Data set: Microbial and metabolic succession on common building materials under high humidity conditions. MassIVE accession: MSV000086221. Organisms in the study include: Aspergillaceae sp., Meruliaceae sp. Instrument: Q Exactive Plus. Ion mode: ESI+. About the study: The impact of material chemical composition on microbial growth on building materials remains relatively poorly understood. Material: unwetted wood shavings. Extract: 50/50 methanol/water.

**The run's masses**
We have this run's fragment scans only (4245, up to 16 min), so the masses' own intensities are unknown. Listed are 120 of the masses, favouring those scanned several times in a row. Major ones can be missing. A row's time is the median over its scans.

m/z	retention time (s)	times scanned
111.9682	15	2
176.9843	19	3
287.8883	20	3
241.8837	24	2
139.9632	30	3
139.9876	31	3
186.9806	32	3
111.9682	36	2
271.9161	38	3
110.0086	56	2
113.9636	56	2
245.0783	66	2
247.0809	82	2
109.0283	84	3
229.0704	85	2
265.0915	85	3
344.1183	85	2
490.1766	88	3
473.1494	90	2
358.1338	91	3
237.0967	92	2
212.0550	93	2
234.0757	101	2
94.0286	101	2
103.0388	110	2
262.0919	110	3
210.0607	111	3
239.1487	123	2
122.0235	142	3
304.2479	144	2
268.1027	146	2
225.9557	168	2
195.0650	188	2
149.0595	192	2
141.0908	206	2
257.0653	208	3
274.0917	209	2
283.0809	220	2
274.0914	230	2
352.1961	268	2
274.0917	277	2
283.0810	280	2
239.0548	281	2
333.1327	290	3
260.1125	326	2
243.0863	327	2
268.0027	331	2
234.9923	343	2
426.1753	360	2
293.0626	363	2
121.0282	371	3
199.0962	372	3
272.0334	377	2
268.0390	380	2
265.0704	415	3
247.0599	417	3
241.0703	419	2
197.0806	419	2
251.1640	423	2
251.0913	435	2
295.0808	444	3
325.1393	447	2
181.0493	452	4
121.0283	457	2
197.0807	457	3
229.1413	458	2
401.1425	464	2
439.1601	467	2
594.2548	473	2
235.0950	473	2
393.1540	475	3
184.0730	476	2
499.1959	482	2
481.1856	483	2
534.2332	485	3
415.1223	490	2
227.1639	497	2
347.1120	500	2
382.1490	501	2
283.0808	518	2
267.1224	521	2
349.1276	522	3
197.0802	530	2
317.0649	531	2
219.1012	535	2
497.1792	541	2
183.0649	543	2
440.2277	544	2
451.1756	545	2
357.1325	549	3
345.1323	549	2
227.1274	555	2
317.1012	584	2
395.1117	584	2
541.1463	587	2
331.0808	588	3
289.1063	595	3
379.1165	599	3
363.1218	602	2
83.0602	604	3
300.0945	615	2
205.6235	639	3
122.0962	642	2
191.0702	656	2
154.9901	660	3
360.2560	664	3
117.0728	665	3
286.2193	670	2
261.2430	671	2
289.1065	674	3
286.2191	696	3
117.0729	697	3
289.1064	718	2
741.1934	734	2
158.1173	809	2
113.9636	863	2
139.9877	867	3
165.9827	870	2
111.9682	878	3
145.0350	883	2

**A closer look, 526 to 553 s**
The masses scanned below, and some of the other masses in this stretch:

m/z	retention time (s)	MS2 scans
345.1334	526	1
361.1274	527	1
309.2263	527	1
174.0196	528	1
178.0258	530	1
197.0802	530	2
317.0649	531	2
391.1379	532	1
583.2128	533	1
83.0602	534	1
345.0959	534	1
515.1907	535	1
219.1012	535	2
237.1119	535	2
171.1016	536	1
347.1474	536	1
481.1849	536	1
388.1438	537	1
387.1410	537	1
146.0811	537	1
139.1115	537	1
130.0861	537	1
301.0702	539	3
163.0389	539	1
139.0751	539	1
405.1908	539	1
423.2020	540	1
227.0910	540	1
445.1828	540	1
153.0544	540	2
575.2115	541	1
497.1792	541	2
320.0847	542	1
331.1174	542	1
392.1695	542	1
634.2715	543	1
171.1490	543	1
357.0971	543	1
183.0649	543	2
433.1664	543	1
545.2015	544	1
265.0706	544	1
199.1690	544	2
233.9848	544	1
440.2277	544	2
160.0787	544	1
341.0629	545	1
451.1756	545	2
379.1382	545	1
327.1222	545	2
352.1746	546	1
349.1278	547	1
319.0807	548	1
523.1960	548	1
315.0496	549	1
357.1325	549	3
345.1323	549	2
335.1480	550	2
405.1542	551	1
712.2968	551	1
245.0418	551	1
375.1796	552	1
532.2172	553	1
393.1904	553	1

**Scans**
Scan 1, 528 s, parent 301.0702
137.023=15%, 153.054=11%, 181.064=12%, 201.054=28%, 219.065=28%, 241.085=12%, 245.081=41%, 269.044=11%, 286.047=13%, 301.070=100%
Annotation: Composition C16H13O6+; not identified further. (p = 1.00).
Peak assignments:
m/z 301.070 C16H13O6+ precursor
m/z 286.047 C15H10O6+•
m/z 269.044 C15H9O5+ (CH4O lost)
m/z 245.081 C14H13O4+ (C2O2 lost)
m/z 219.065 C12H11O4+ (C4H2O2 lost)
m/z 201.054 C12H9O3+
m/z 181.064 C13H9O+
m/z 153.054 C8H9O3+
m/z 137.023 C7H5O3+

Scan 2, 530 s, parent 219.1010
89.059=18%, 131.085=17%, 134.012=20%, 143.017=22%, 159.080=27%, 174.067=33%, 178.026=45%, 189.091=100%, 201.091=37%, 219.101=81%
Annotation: Composition C13H15O3+; not identified further. (p = 1.00).
Ranked candidates for C13H16O4 [M+H-H2O]+:
CC(=O)c1ccc2c(c1)C(O)C(C(C)(C)O)O2 (0.22)
something else (0.78)
Peak assignments:
m/z 219.101 C13H15O3+ precursor
m/z 201.091 C13H13O2+ (H2O lost)
m/z 189.091 C12H13O2+ (CH2O lost)
m/z 174.067 C11H10O2+•
m/z 159.080 C11H11O+ (C2H4O2 lost)
m/z 131.085 C10H11+ (C3H4O3 lost)

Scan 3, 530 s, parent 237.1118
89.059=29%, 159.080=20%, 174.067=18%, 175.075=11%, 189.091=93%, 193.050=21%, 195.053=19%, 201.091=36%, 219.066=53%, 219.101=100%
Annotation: C13H17O4+; most likely C13H16O4 as [M+H]+. No structure assigned. (p = 0.95).
Ranked candidates for C13H16O4 [M+H]+:
COc1cc(C2OCC3COCC32)ccc1O (0.28)
COc1cc(C23COCC2COC3)ccc1O (0.14)
something else (0.58)
Peak assignments:
m/z 219.101 C13H15O3+ (H2O lost)
m/z 201.091 C13H13O2+ (2 H2O lost)
m/z 193.050 C10H9O4+ (C3H8 lost)
m/z 189.091 C12H13O2+ (CH4O2 lost)
m/z 175.075 C11H11O2+ (C2H6O2 lost)
m/z 174.067 C11H10O2+•
m/z 159.080 C11H11O+ (C2H6O3 lost)
m/z 89.059 C4H9O2+

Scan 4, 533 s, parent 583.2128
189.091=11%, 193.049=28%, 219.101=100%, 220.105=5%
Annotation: Ranked ion formulas (unconfirmed): C26H35N2O13+, score 0.12.

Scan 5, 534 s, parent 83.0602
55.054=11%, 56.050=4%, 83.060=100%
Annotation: C4H7N2+; most likely C4H6N2 as [M+H]+. No structure assigned.

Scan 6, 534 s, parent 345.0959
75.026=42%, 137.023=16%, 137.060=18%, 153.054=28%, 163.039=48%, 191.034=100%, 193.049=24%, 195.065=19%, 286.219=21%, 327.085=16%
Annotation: C18H17O7+; most likely C18H16O7 as [M+H]+. No structure assigned. (p = 0.93).
Peak assignments:
m/z 327.085 C18H15O6+ (H2O lost)
m/z 195.065 C10H11O4+
m/z 193.049 C10H9O4+
m/z 191.034 C10H7O4+
m/z 163.039 C9H7O3+
m/z 153.054 C8H9O3+
m/z 137.060 C8H9O2+
m/z 137.023 C7H5O3+

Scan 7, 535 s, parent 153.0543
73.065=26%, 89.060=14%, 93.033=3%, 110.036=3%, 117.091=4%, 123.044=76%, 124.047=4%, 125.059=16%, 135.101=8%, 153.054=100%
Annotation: Composition C8H9O3+; not identified further. (p = 1.00).
Ranked candidates for C8H8O3 [M+H]+:
Vanillin, COc1cc(C=O)ccc1O (0.09)
2-(methoxymethyl)cyclohexa-2,5-diene-1,4-dione, COCC1=CC(=O)C=CC1=O (0.09)
3,4-Methylenedioxyanisole, COc1ccc2c(c1)OCO2 (0.08)
4-Hydroxy-2-methoxybenzaldehyde, COc1cc(O)ccc1C=O (0.06)
COc1cccc2c1OCO2 (0.04)
something else (0.64)
Peak assignments:
m/z 153.054 C8H9O3+ precursor
m/z 125.059 C7H9O2+ (CO lost)
m/z 123.044 C7H7O2+ (CH2O lost)
m/z 93.033 C6H5O+ (C2H4O2 lost)

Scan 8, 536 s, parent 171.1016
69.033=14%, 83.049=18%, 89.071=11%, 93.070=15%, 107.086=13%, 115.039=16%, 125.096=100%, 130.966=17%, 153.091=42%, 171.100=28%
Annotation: C9H15O3+; most likely C9H14O3 as [M+H]+. No structure assigned. (p = 0.90).
Peak assignments:
m/z 171.100 C9H15O3+ precursor
m/z 153.091 C9H13O2+ (H2O lost)
m/z 125.096 C8H13O+ (CH2O2 lost)
m/z 115.039 C5H7O3+ (C4H8 lost)
m/z 107.086 C8H11+ (CH2O2 + H2O lost)
m/z 93.070 C7H9+ (C2H6O3 lost)
m/z 83.049 C5H7O+ (C4H8O2 lost)
m/z 69.033 C4H5O+

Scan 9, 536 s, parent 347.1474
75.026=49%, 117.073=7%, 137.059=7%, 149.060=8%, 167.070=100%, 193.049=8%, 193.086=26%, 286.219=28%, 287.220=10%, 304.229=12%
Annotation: C19H23O6+; most likely C19H22O6 as [M+H]+. No structure assigned. (p = 0.92).
Peak assignments:
m/z 193.086 C11H13O3+
m/z 193.049 C10H9O4+
m/z 167.070 C9H11O3+
m/z 149.060 C9H9O2+
m/z 137.059 C8H9O2+

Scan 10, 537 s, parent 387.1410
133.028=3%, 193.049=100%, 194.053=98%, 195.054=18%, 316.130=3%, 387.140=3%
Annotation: Best ion formula, uncertain: C21H23O7+. This scan alone may not settle the call. Much of the strong signal is not assigned to this ion.

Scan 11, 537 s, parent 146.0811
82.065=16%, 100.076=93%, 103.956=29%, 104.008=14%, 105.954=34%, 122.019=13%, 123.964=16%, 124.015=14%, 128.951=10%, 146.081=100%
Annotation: C6H12NO3+; most likely C6H11NO3 as [M+H]+. No structure assigned.

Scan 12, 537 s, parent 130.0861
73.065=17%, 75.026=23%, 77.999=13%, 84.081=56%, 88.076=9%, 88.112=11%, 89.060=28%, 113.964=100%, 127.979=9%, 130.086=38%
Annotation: C6H12NO2+; most likely C6H11NO2 as [M+H]+. No structure assigned.

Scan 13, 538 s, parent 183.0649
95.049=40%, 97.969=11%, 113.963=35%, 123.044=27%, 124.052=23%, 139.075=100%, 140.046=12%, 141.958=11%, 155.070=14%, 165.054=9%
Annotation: C9H11O4+; most likely C9H10O4 as [M+H]+. No structure assigned. (p = 0.98).
Peak assignments:
m/z 165.054 C9H9O3+ (H2O lost)
m/z 155.070 C8H11O3+ (CO lost)
m/z 140.046 C7H8O3+•
m/z 139.075 C8H11O2+ (CO2 lost)
m/z 124.052 C7H8O2+•
m/z 123.044 C7H7O2+ (C2H4O2 lost)
m/z 95.049 C6H7O+ (C3H4O3 lost)

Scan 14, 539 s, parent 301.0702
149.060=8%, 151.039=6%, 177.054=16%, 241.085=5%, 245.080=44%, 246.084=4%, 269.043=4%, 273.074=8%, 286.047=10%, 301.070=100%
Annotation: Composition C16H13O6+; not identified further. (p = 1.00).
Peak assignments:
m/z 301.070 C16H13O6+ precursor
m/z 286.047 C15H10O6+•
m/z 273.074 C15H13O5+ (CO lost)
m/z 269.043 C15H9O5+ (CH4O lost)
m/z 245.080 C14H13O4+ (C2O2 lost)
m/z 177.054 C10H9O3+
m/z 151.039 C8H7O3+
m/z 149.060 C9H9O2+

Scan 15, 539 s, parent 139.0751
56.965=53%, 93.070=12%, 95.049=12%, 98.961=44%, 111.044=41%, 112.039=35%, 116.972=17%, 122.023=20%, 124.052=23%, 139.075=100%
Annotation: C8H11O2+; most likely C8H10O2 as [M+H]+. No structure assigned.

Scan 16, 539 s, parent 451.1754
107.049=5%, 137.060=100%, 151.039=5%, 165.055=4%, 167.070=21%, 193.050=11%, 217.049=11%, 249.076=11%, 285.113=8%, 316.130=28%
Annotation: C26H27O7+; most likely C26H26O7 as [M+H]+. No structure assigned. This scan alone may not settle the call. (p = 0.74).
Ranked candidates for C26H26O7 [M+H]+:
COc1cc(C2Oc3cc(OCCO)c4c(c3CC2O)CCc2cc(O)ccc2-4)ccc1O (0.40)
something else (0.60)
Peak assignments:
m/z 316.130 C18H20O5+•
m/z 285.113 C17H17O4+
m/z 249.076 C13H13O5+
m/z 217.049 C12H9O4+
m/z 193.050 C10H9O4+
m/z 167.070 C9H11O3+
m/z 151.039 C8H7O3+
m/z 137.060 C8H9O2+
m/z 107.049 C7H7O+

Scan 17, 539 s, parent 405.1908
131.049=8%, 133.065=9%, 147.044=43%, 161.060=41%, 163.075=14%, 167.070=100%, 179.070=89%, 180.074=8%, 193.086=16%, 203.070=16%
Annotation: Composition C22H29O7+; not identified further. (p = 1.00).
Ranked candidates for C22H28O7 [M+H]+:
COCC=Cc1ccc(OC(CO)C(OC)c2ccc(O)c(OC)c2)c(OC)c1 (0.05)
C=CCc1cc(OC)c(OC(C)C(O)c2cc(OC)c(O)c(OC)c2)c(OC)c1 (0.05)
COCC=Cc1ccc(OC(COC)C(O)c2ccc(O)c(OC)c2)c(OC)c1 (0.04)
something else (0.86)
Peak assignments:
m/z 203.070 C12H11O3+
m/z 193.086 C11H13O3+
m/z 179.070 C10H11O3+
m/z 167.070 C9H11O3+
m/z 163.075 C10H11O2+
m/z 161.060 C10H9O2+
m/z 147.044 C9H7O2+
m/z 133.065 C9H9O+
m/z 131.049 C9H7O+

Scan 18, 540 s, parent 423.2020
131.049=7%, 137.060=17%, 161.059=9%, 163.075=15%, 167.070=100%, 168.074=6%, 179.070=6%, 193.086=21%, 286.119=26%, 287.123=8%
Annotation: C22H31O8+; most likely C22H30O8 as [M+H]+. No structure assigned. (p = 0.75).
Ranked candidates for C22H30O8 [M+H]+:
5,5'-Dimethoxysecoisolariciresinol, COc1cc(CC(CO)C(CO)Cc2cc(OC)c(O)c(OC)c2)cc(OC)c1O (0.32)
something else (0.68)
Peak assignments:
m/z 286.119 C17H18O4+•
m/z 193.086 C11H13O3+
m/z 179.070 C10H11O3+
m/z 167.070 C9H11O3+
m/z 163.075 C10H11O2+
m/z 161.059 C10H9O2+
m/z 137.060 C8H9O2+
m/z 131.049 C9H7O+

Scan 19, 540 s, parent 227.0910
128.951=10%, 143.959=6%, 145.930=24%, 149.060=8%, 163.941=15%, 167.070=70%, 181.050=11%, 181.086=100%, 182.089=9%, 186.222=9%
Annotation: C11H15O5+; most likely C11H14O5 as [M+H]+. No structure assigned. (p = 0.79).
Peak assignments:
m/z 181.086 C10H13O3+ (CH2O2 lost)
m/z 181.050 C9H9O4+ (C2H6O lost)
m/z 167.070 C9H11O3+ (C2H4O2 lost)
m/z 149.060 C9H9O2+ (C2H6O3 lost)

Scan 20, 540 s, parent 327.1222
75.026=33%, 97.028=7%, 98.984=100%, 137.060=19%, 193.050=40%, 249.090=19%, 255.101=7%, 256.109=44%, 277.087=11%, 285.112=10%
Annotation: Best ion formula, uncertain: C19H19O5+. (p = 0.69).
Peak assignments:
m/z 285.112 C17H17O4+ (C2H2O lost)
m/z 277.087 C18H13O3+
m/z 256.109 C16H16O3+•
m/z 255.101 C16H15O3+ (C3H4O2 lost)
m/z 249.090 C17H13O2+ (C2H6O3 lost)
m/z 193.050 C10H9O4+
m/z 137.060 C8H9O2+
m/z 97.028 C5H5O2+

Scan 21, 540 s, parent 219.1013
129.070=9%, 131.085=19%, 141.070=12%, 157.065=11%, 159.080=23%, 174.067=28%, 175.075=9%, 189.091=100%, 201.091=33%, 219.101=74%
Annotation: Elutes with scan 3, and together they fit one molecule, C13H16O4, as [M+H]+ there and [M+H-H2O]+ here. That would make the ion C13H15O3+.
Peak assignments:
m/z 219.101 C13H15O3+ precursor
m/z 201.091 C13H13O2+ (H2O lost)
m/z 189.091 C12H13O2+ (CH2O lost)
m/z 175.075 C11H11O2+ (C2H4O lost)
m/z 174.067 C11H10O2+•
m/z 159.080 C11H11O+ (C2H4O2 lost)
m/z 157.065 C11H9O+ (C2H6O2 lost)
m/z 141.070 C11H9+ (C2H6O3 lost)
m/z 131.085 C10H11+ (C3H4O3 lost)
m/z 129.070 C10H9+ (C3H6O3 lost)

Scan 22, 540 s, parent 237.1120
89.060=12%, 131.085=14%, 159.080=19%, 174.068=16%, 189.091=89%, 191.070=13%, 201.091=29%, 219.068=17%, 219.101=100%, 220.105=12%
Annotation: C13H17O4+; most likely C13H16O4 as [M+H]+. No structure assigned. (p = 0.98).
Ranked candidates for C13H16O4 [M+H]+:
COc1cc(C2OCC3COCC32)ccc1O (0.29)
COc1cc(C23COCC2COC3)ccc1O (0.14)
something else (0.57)
Peak assignments:
m/z 219.101 C13H15O3+ (H2O lost)
m/z 201.091 C13H13O2+ (2 H2O lost)
m/z 191.070 C11H11O3+ (C2H6O lost)
m/z 189.091 C12H13O2+ (CH4O2 lost)
m/z 174.068 C11H10O2+•
m/z 159.080 C11H11O+ (C2H6O3 lost)
m/z 131.085 C10H11+
m/z 89.060 C4H9O2+

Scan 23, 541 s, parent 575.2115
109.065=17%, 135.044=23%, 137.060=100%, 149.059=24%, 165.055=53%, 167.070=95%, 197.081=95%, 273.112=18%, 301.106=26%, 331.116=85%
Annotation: C29H35O12+; most likely C29H34O12 as [M+H]+. No structure assigned. (p = 0.92).
Peak assignments:
m/z 331.116 C18H19O6+
m/z 301.106 C17H17O5+
m/z 273.112 C16H17O4+
m/z 197.081 C10H13O4+
m/z 167.070 C9H11O3+
m/z 165.055 C9H9O3+
m/z 149.059 C9H9O2+
m/z 137.060 C8H9O2+
m/z 135.044 C8H7O2+
m/z 109.065 C7H9O+

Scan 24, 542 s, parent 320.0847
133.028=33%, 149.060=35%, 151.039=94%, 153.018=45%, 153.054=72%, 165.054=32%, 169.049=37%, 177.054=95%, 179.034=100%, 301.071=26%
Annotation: Ranked ion formulas (unconfirmed): C12H15N3NaO6+, score 0.13.

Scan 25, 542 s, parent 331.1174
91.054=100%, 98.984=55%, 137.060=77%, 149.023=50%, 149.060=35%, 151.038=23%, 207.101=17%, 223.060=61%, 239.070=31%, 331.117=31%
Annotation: C18H19O6+; most likely C18H18O6 as [M+H]+. No structure assigned. (p = 0.90).
Peak assignments:
m/z 331.117 C18H19O6+ precursor
m/z 239.070 C15H11O3+ (C3H8O3 lost)
m/z 223.060 C11H11O5+
m/z 207.101 C12H15O3+
m/z 151.038 C8H7O3+
m/z 149.060 C9H9O2+
m/z 149.023 C8H5O3+
m/z 137.060 C8H9O2+
m/z 91.054 C7H7+

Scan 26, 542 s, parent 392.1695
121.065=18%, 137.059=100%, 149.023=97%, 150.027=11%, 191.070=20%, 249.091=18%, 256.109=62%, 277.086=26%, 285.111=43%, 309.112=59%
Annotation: C20H26NO7+; most likely C20H22O7 as [M+NH4]+. No structure assigned. (p = 0.93).
Peak assignments:
m/z 309.112 C19H17O4+
m/z 285.111 C17H17O4+
m/z 277.086 C18H13O3+
m/z 256.109 C16H16O3+•
m/z 249.091 C17H13O2+
m/z 191.070 C11H11O3+
m/z 149.023 C8H5O3+
m/z 137.059 C8H9O2+
m/z 121.065 C8H9O+

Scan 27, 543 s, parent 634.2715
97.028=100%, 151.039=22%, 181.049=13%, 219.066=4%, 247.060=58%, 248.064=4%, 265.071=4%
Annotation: Ranked ion formulas (unconfirmed): C28H44NO15+, score 0.55. Top candidate: [M+NH4]+ of C28H40O15. Assuming C28H44NO15+: assigned ions: 265.071 C13H13O6+, 247.060 C13H11O5+, 181.049 C9H9O4+, 151.039 C8H7O3+, 97.028 C5H5O2+.

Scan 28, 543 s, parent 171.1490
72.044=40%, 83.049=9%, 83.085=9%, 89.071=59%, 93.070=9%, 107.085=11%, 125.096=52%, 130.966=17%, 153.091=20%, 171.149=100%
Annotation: C9H19N2O+; most likely C9H18N2O as [M+H]+. No structure assigned. (p = 0.94).
Peak assignments:
m/z 171.149 C9H19N2O+ precursor
m/z 125.096 C8H13O+ (CH6N2 lost)
m/z 107.085 C8H11+
m/z 93.070 C7H9+
m/z 89.071 C3H9N2O+ (C6H10 lost)
m/z 83.085 C6H11+ (C3H8N2O lost)
m/z 83.049 C5H7O+ (C4H12N2 lost)
m/z 72.044 C3H6NO+ (C6H13N lost)

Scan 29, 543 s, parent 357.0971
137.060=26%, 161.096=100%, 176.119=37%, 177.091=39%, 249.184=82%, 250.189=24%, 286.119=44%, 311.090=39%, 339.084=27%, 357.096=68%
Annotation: C19H17O7+; most likely C19H16O7 as [M+H]+. No structure assigned. (p = 0.85).
Peak assignments:
m/z 357.096 C19H17O7+ precursor
m/z 339.084 C19H15O6+ (H2O lost)
m/z 311.090 C18H15O5+ (CH2O2 lost)
m/z 177.091 C11H13O2+
m/z 161.096 C11H13O+
m/z 137.060 C8H9O2+

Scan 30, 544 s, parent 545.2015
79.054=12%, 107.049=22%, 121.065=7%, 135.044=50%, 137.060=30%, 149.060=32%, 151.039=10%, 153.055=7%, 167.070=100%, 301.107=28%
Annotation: C28H33O11+; most likely C28H32O11 as [M+H]+. No structure assigned. (p = 0.77).
Peak assignments:
m/z 301.107 C17H17O5+
m/z 167.070 C9H11O3+
m/z 153.055 C8H9O3+
m/z 151.039 C8H7O3+
m/z 149.060 C9H9O2+
m/z 137.060 C8H9O2+
m/z 135.044 C8H7O2+
m/z 121.065 C8H9O+
m/z 107.049 C7H7O+
m/z 79.054 C6H7+

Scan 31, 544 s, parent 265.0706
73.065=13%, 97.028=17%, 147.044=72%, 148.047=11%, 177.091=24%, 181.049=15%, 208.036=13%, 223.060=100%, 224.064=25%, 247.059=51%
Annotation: C13H13O6+; most likely C13H12O6 as [M+H]+. No structure assigned. (p = 0.95).
Peak assignments:
m/z 247.059 C13H11O5+ (H2O lost)
m/z 223.060 C11H11O5+ (C2H2O lost)
m/z 208.036 C10H8O5+•
m/z 181.049 C9H9O4+ (C4H4O2 lost)
m/z 177.091 C11H13O2+ (C2O4 lost)
m/z 147.044 C9H7O2+
m/z 97.028 C5H5O2+

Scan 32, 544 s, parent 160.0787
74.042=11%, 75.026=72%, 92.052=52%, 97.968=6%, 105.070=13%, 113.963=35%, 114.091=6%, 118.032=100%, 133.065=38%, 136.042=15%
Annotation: Best ion formula, uncertain: C7H14NOS+. (p = 0.57).
Peak assignments:
m/z 118.032 C4H8NOS+ (C3H6 lost)
m/z 114.091 C6H12NO+ (CH2S lost)
m/z 92.052 C3H10NS+ (C4H4O lost)
m/z 75.026 C3H7S+ (C4H7NO lost)

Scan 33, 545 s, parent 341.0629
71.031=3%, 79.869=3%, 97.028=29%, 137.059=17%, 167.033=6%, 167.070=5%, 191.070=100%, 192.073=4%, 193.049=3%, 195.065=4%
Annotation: C16H14NaO7+; most likely C16H14O7 as [M+Na]+. No structure assigned. This ion alone may not settle the call. (p = 0.89).
Peak assignments:
m/z 191.070 C11H11O3+
m/z 167.070 C9H11O3+
m/z 167.033 C8H7O4+
m/z 137.059 C8H9O2+
m/z 97.028 C5H5O2+

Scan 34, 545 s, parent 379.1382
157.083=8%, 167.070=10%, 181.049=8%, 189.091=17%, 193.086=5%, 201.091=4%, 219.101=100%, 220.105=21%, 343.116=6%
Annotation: Best ion formula, uncertain: C19H23O8+. (p = 0.58).
Peak assignments:
m/z 343.116 C19H19O6+ (2 H2O lost)
m/z 219.101 C13H15O3+
m/z 193.086 C11H13O3+
m/z 189.091 C12H13O2+
m/z 181.049 C9H9O4+
m/z 167.070 C9H11O3+

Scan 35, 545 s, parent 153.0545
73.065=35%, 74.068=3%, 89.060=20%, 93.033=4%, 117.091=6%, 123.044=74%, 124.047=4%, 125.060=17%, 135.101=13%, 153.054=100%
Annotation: Composition C8H9O3+; not identified further. (p = 1.00).
Ranked candidates for C8H8O3 [M+H]+:
Vanillin, COc1cc(C=O)ccc1O (0.19)
2-(methoxymethyl)cyclohexa-2,5-diene-1,4-dione, COCC1=CC(=O)C=CC1=O (0.12)
3,4-Methylenedioxyanisole, COc1ccc2c(c1)OCO2 (0.08)
4-Hydroxy-2-methoxybenzaldehyde, COc1cc(O)ccc1C=O (0.06)
COc1cccc2c1OCO2 (0.04)
something else (0.51)
Peak assignments:
m/z 153.054 C8H9O3+ precursor
m/z 125.060 C7H9O2+ (CO lost)
m/z 123.044 C7H7O2+ (CH2O lost)
m/z 93.033 C6H5O+ (C2H4O2 lost)

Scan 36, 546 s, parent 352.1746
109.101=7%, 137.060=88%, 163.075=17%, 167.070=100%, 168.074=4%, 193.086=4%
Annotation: C18H26NO6+; most likely C18H22O6 as [M+NH4]+. No structure assigned. (p = 0.99). Likely class: Linear 1,3-diarylpropanoids.
Ranked candidates for C18H22O6 [M+NH4]+:
COc1cc(O)c(CC(O)Cc2ccc(O)c(OC)c2)c(OC)c1 (0.45)
something else (0.55)
Peak assignments:
m/z 193.086 C11H13O3+
m/z 167.070 C9H11O3+
m/z 163.075 C10H11O2+
m/z 137.060 C8H9O2+
m/z 109.101 C8H13+

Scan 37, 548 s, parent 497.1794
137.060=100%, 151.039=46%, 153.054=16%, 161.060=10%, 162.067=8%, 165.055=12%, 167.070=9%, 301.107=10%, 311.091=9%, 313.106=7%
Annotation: Composition C27H29O9+; not identified further. (p = 0.96).
Peak assignments:
m/z 313.106 C18H17O5+
m/z 311.091 C18H15O5+
m/z 301.107 C17H17O5+
m/z 167.070 C9H11O3+
m/z 165.055 C9H9O3+
m/z 161.060 C10H9O2+
m/z 153.054 C8H9O3+
m/z 151.039 C8H7O3+
m/z 137.060 C8H9O2+

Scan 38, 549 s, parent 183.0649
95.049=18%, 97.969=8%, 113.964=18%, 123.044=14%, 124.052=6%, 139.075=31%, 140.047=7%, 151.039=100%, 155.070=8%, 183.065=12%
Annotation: C9H11O4+; most likely C9H10O4 as [M+H]+. No structure assigned. (p = 0.95).
Peak assignments:
m/z 183.065 C9H11O4+ precursor
m/z 155.070 C8H11O3+ (CO lost)
m/z 151.039 C8H7O3+ (CH4O lost)
m/z 139.075 C8H11O2+ (CO2 lost)
m/z 123.044 C7H7O2+ (C2H4O2 lost)
m/z 95.049 C6H7O+ (C3H4O3 lost)

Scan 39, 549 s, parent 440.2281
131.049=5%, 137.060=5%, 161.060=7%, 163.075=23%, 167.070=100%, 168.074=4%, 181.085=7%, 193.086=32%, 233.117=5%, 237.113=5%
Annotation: Elutes with scan 18, and together they fit one molecule, C22H30O8, as [M+H]+ there and [M+NH4]+ here. Tentatively 5,5'-Dimethoxysecoisolariciresinol, COc1cc(CC(CO)C(CO)Cc2cc(OC)c(O)c(OC)c2)cc(OC)c1O (C22H30O8, [M+NH4]+). (p = 0.53). Likely class: Dibenzylbutane lignans.
Ranked candidates for C22H30O8 [M+NH4]+:
5,5'-Dimethoxysecoisolariciresinol, COc1cc(CC(CO)C(CO)Cc2cc(OC)c(O)c(OC)c2)cc(OC)c1O (0.53)
something else (0.47)
Peak assignments:
m/z 237.113 C13H17O4+
m/z 233.117 C14H17O3+
m/z 193.086 C11H13O3+
m/z 181.085 C10H13O3+
m/z 167.070 C9H11O3+
m/z 163.075 C10H11O2+
m/z 161.060 C10H9O2+
m/z 137.060 C8H9O2+
m/z 131.049 C9H7O+

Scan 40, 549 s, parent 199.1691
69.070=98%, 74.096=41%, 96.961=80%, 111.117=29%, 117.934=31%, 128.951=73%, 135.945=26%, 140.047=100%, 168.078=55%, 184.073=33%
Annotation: Small ions: 111.117 C8H15+, 69.070 C5H9+.

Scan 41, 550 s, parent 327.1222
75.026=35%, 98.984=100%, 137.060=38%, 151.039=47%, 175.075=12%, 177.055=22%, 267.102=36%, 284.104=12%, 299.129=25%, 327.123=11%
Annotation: Best ion formula, uncertain: C19H19O5+. (p = 0.60).
Ranked candidates for C19H18O5 [M+H]+:
COc1ccc2c(c1)OCC(=Cc1ccc(OC)c(OC)c1)C2=O (0.08)
COc1cc(-c2cc(C)c(-c3ccc(O)c(OC)c3)o2)ccc1O (0.06)
COc1ccc2c(c1)C(=O)CC(c1ccc3c(c1)OCCCO3)O2 (0.05)
something else (0.81)
Peak assignments:
m/z 327.123 C19H19O5+ precursor
m/z 299.129 C18H19O4+ (CO lost)
m/z 284.104 C17H16O4+•
m/z 267.102 C17H15O3+ (C2H4O2 lost)
m/z 177.055 C10H9O3+
m/z 175.075 C11H11O2+
m/z 151.039 C8H7O3+
m/z 137.060 C8H9O2+

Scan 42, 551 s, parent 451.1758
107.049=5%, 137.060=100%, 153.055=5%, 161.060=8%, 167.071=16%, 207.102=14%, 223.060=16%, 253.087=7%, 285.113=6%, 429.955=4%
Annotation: C26H27O7+; most likely C26H26O7 as [M+H]+. No structure assigned. This scan alone may not settle the call. (p = 0.76).
Ranked candidates for C26H26O7 [M+H]+:
COc1cc(C2Oc3cc(OCCO)c4c(c3CC2O)CCc2cc(O)ccc2-4)ccc1O (0.40)
something else (0.60)
Peak assignments:
m/z 285.113 C17H17O4+
m/z 253.087 C16H13O3+
m/z 223.060 C11H11O5+
m/z 207.102 C12H15O3+
m/z 167.071 C9H11O3+
m/z 161.060 C10H9O2+
m/z 153.055 C8H9O3+
m/z 137.060 C8H9O2+
m/z 107.049 C7H7O+

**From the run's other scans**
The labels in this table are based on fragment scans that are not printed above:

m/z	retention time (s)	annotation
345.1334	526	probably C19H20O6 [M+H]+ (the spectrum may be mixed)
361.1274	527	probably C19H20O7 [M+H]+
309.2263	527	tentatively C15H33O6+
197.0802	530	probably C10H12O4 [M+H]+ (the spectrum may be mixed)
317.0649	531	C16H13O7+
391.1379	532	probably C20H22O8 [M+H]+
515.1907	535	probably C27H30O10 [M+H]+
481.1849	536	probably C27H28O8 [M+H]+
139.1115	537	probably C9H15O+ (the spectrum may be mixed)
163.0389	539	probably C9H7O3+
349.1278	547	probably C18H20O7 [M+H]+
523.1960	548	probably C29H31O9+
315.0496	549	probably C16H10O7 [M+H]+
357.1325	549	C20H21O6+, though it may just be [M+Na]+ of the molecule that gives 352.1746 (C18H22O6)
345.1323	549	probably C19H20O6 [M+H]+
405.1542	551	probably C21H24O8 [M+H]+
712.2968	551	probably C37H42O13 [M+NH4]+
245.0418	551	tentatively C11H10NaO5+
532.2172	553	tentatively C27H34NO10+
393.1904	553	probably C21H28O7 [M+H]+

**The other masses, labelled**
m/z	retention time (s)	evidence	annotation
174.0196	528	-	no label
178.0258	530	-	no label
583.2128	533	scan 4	no label
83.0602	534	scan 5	probably C4H6N2 [M+H]+
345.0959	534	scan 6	probably C18H16O7 [M+H]+
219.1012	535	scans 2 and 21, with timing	probably [M+H-H2O]+ of the molecule that gives 237.1119 (C13H16O4)
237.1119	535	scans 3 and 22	probably C13H16O4 [M+H]+
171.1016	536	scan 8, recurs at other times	probably C9H14O3 [M+H]+ (perhaps background, or a peak's tail)
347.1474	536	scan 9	probably C19H22O6 [M+H]+
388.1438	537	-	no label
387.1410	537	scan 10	tentatively C21H23O7+ (the spectrum may be mixed)
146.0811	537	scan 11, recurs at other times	probably C6H11NO3 [M+H]+ (perhaps background, or a peak's tail)
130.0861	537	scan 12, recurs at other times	probably C6H11NO2 [M+H]+ (perhaps background, or a peak's tail)
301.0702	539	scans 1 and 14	C16H13O6+
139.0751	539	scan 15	probably C8H10O2 [M+H]+
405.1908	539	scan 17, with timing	probably [M+H-H2O]+ of the molecule that gives 440.2277 (tentatively 5,5'-Dimethoxysecoisolariciresinol)
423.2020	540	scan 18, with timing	probably [M+H]+ of the molecule that gives 440.2277 (tentatively 5,5'-Dimethoxysecoisolariciresinol)
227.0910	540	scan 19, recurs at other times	probably C11H14O5 [M+H]+ (perhaps background, or a peak's tail)
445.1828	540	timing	probably [M+Na]+ of the molecule that gives 440.2277 (tentatively 5,5'-Dimethoxysecoisolariciresinol)
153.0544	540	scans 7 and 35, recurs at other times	C8H9O3+ (perhaps background, or a peak's tail)
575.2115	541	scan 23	probably C29H34O12 [M+H]+
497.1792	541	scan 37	C27H29O9+
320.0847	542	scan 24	no label
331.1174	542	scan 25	probably C18H18O6 [M+H]+
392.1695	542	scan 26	probably C20H22O7 [M+NH4]+
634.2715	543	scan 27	no label
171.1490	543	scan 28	probably C9H18N2O [M+H]+
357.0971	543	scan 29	probably C19H16O7 [M+H]+
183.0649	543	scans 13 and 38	probably C9H10O4 [M+H]+
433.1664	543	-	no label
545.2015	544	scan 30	probably C28H32O11 [M+H]+
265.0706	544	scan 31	probably C13H12O6 [M+H]+
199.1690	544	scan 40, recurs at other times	no label (perhaps background, or a peak's tail)
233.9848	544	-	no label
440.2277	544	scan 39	tentatively 5,5'-Dimethoxysecoisolariciresinol, C22H30O8 [M+NH4]+
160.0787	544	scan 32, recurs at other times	tentatively C7H14NOS+ (perhaps background, or a peak's tail)
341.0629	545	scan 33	probably C16H14O7 [M+Na]+
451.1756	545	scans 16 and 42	probably C26H26O7 [M+H]+
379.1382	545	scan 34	tentatively C19H23O8+
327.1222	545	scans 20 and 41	tentatively C19H19O5+
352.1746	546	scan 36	probably C18H22O6 [M+NH4]+
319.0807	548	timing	probably [M+H]+ of the molecule that gives 341.0629 (C16H14O7)
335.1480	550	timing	probably [M+H]+ of the molecule that gives 352.1746 (C18H22O6)
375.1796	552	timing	probably [M+H-H2O]+ of the molecule that gives 393.1904 (C21H28O7)

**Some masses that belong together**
- At 535 s, 2 masses probably come from one molecule, C13H16O4: 237.1119 [M+H]+ and 219.1012 [M+H-H2O]+.
- At 544 s, 4 masses probably come from one molecule, tentatively 5,5'-Dimethoxysecoisolariciresinol (C22H30O8): 440.2277 [M+NH4]+, 423.2020 [M+H]+, 445.1828 [M+Na]+ and 405.1908 [M+H-H2O]+.
- At 545 s, 2 masses probably come from one molecule, C16H14O7: 341.0629 [M+Na]+ and 319.0807 [M+H]+.
- At 546 s, 2 masses probably come from one molecule, C18H22O6: 352.1746 [M+NH4]+ and 335.1480 [M+H]+.
- At 553 s, 2 masses probably come from one molecule, C21H28O7: 393.1904 [M+H]+ and 375.1796 [M+H-H2O]+.